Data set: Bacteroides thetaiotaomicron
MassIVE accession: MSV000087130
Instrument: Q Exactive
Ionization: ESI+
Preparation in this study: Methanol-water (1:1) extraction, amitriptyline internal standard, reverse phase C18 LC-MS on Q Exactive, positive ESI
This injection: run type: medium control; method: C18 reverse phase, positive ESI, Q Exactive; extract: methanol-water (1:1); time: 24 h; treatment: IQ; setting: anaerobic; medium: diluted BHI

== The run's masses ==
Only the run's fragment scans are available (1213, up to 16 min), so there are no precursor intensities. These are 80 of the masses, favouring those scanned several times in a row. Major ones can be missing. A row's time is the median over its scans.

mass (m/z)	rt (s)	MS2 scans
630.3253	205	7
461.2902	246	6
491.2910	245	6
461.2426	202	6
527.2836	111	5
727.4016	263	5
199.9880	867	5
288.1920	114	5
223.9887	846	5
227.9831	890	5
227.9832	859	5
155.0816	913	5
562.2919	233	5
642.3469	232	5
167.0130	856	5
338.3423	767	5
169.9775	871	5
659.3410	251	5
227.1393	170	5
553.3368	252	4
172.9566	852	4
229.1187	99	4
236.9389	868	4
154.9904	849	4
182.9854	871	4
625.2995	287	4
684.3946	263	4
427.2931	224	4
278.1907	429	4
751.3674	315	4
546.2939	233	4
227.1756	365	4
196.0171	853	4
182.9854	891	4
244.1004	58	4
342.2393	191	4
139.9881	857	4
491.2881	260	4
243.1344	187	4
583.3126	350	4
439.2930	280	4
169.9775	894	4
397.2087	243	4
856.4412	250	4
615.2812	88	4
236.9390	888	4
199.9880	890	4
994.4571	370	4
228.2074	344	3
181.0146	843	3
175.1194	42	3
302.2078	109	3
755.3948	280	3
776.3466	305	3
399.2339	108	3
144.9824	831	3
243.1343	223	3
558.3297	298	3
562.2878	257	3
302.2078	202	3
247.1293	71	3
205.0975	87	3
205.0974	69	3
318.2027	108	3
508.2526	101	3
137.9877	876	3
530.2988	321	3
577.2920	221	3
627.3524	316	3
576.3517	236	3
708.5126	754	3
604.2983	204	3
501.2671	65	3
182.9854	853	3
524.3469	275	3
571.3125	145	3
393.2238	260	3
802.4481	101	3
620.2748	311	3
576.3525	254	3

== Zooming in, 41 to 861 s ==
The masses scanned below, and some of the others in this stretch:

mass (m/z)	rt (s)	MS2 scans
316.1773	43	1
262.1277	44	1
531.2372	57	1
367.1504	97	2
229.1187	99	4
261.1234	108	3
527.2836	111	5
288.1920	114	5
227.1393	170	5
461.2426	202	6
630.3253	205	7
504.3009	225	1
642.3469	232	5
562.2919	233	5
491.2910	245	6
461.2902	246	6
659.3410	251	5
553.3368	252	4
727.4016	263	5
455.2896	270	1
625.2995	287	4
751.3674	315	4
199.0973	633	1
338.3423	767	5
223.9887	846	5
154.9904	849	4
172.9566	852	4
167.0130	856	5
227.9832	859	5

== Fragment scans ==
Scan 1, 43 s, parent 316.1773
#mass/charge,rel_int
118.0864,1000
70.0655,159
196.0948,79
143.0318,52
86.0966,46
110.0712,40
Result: Small ions: 118.0864 C5H12NO2+, 70.0655 C4H8N+. Commonly read as 70.0655 (proline immonium), though other structures fit. No confident formula. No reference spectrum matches.

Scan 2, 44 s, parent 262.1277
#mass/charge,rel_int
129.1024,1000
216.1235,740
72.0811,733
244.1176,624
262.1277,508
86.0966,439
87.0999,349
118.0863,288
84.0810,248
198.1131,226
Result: Losses from the precursor: H2O to 244.1176. Small ions: 129.1024 C6H13N2O+, 118.0863 C5H12NO2+, 86.0966 C5H12N+, 84.0810 C5H10N+, 72.0811 C4H10N+. Commonly read as 86.0966 (leucine or isoleucine immonium), 84.0810 (lysine or pipecolate immonium), though other structures fit. No confident formula. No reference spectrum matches.

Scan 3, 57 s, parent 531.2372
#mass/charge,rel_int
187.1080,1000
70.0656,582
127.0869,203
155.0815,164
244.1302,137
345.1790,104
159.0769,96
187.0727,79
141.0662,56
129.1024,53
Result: Small ions: 159.0769 C6H11N2O3+, 155.0815 C7H11N2O2+, 141.0662 C6H9N2O2+, 129.1024 C6H13N2O+, 127.0869 C6H11N2O+, 70.0656 C4H8N+. Commonly read as 70.0656 (proline immonium), though other structures fit. No confident formula. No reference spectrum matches.

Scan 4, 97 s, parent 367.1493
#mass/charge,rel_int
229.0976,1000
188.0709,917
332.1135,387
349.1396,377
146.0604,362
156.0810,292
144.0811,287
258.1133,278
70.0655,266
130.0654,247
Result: Likely 1-beta-D-Glucopyranosyl-L-tryptophan, NC(Cc1cn(C2OC(CO)C(O)C(O)C2O)c2ccccc12)C(=O)O or a close isomer (C17H22N2O7, [M+H]+). Confidence 0.85.
Annotated peaks: 70.0655 C4H8N+; 130.0654 C9H8N+; 144.0811 C10H10N+; 146.0604 C9H8NO+; 156.0810 C11H10N+; 188.0709 C11H10NO2+ loss of C6H13NO5; 229.0976 C13H13N2O2+ loss of C4H10O5; 258.1133 C15H16NO3+ loss of C2H7NO4; 332.1135 C17H18NO6+ loss of H2O + NH3; 349.1396 C17H21N2O6+ loss of H2O

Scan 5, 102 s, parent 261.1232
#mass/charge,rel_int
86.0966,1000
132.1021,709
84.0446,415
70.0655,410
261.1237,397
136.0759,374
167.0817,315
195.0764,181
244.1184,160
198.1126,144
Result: Likely cyclo(tyrosyl-prolyl), O=C1NC(Cc2ccc(O)cc2)C(=O)N2CCCC12 or a close isomer (C14H16N2O3, [M+H]+). Confidence 0.89.
Annotated peaks: 70.0655 C4H8N+ loss of C10H9NO3; 84.0446 C4H6NO+ loss of C10H11NO2; 86.0966 C5H12N+ loss of C9H5NO3; 136.0759 C8H10NO+ loss of C6H7NO2; 167.0817 C8H11N2O2+ loss of C6H6O; 195.0764 C9H11N2O3+ loss of C5H6; 261.1237 C14H17N2O3+ precursor

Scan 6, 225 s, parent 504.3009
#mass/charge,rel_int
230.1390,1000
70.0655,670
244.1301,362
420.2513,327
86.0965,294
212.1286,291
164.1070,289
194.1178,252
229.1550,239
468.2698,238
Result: Small ions: 164.1070 C10H14NO+, 86.0965 C5H12N+, 70.0655 C4H8N+. Commonly read as 86.0965 (leucine or isoleucine immonium), 70.0655 (proline immonium), though other structures fit. No confident formula. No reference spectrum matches.

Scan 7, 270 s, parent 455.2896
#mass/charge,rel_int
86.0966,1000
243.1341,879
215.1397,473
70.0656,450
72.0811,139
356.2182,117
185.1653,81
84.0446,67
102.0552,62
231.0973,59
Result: Ion C22H39N4O6+, likely [M+H]+ of C22H38N4O6; structure open. Confidence 0.80.
Annotated peaks: 70.0656 C4H8N+; 72.0811 C4H10N+; 84.0446 C4H6NO+; 86.0966 C5H12N+; 102.0552 C4H8NO2+; 185.1653 C10H21N2O+; 215.1397 C10H19N2O3+; 231.0973 C9H15N2O5+; 243.1341 C11H19N2O4+; 356.2182 C17H30N3O5+ loss of C5H9NO
Candidates for C22H38N4O6 [M+H]+, with the chance of each: CCC(C)C1NC(=O)C(CCC(=O)O)NC(=O)C(C(C)CC)NC(=O)C(C(C)C)NC1=O (in silico) 5%; CCC(C)C1NC(=O)C(CCC(=O)O)NC(=O)C(C(C)C)NC(=O)C(C(C)CC)NC1=O (in silico) 3%; CCC(C)C1NC(=O)C(CCC(=O)O)NC(=O)C(CC(C)C)NC(=O)C(C(C)C)NC1=O (in silico) 3%; none of these 89%

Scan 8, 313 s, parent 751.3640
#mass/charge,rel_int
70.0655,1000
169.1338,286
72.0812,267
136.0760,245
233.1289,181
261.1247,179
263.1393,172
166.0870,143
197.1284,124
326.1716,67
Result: [M+H]+ of C38H50N6O10; a weak lead is CC(C)C(NC(=O)C1CCCN1C(=O)C(N)Cc1ccc(O)cc1)C(=O)NC(CCC(=O)O)C(=O)N1CCCC1C(=O)NC(Cc1ccccc1)C(=O)O or something close to it. This scan alone may not settle the call. Confidence 0.52.
Annotated peaks: 70.0655 C4H8N+; 72.0812 C4H10N+; 136.0760 C8H10NO+; 166.0870 C9H12NO2+; 169.1338 C9H17N2O+; 197.1284 C10H17N2O2+; 233.1289 C13H17N2O2+; 261.1247 C14H17N2O3+; 263.1393 C14H19N2O3+; 326.1716 C15H24N3O5+

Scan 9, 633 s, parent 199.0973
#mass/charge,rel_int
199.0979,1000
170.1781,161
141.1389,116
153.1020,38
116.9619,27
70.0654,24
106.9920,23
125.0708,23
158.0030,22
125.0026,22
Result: Small ions: 70.0654 C4H8N+. No confident formula. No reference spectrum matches.

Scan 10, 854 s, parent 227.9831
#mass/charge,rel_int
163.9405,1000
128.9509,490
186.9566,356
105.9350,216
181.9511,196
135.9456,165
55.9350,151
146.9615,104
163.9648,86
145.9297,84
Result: Likely inorganic or metal-containing ion. Confidence 0.80.

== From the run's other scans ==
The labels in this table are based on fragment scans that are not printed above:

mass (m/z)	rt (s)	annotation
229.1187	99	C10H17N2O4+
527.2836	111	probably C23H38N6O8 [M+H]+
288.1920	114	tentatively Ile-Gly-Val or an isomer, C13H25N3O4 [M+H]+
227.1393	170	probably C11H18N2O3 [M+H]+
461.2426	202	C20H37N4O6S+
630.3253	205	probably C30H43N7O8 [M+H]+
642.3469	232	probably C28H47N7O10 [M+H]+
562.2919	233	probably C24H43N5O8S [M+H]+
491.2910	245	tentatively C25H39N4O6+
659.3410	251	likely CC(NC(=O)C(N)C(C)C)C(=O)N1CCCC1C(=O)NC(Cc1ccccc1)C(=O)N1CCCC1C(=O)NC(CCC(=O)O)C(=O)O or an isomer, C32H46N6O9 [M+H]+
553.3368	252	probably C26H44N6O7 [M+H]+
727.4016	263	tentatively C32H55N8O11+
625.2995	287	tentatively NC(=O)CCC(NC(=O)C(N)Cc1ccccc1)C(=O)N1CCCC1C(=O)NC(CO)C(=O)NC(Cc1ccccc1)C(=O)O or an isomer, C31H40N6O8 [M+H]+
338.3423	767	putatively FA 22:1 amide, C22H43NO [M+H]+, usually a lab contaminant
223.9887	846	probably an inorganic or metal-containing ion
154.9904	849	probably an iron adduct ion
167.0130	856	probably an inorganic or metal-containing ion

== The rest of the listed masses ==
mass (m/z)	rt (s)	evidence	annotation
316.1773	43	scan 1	unassigned
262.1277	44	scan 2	unassigned
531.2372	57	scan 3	unassigned
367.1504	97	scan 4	likely 1-beta-D-Glucopyranosyl-L-tryptophan or an isomer, C17H22N2O7 [M+H]+
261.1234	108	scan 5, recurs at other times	likely cyclo(tyrosyl-prolyl) or an isomer, C14H16N2O3 [M+H]+ (perhaps background, or a peak's tail)
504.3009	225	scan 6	unassigned
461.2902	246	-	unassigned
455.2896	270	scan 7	probably C22H38N4O6 [M+H]+
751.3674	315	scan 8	tentatively CC(C)C(NC(=O)C1CCCN1C(=O)C(N)Cc1ccc(O)cc1)C(=O)NC(CCC(=O)O)C(=O)N1CCCC1C(=O)NC(Cc1ccccc1)C(=O)O or an isomer, C38H50N6O10 [M+H]+
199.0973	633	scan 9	unassigned
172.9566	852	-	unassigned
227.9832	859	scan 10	probably an inorganic or metal-containing ion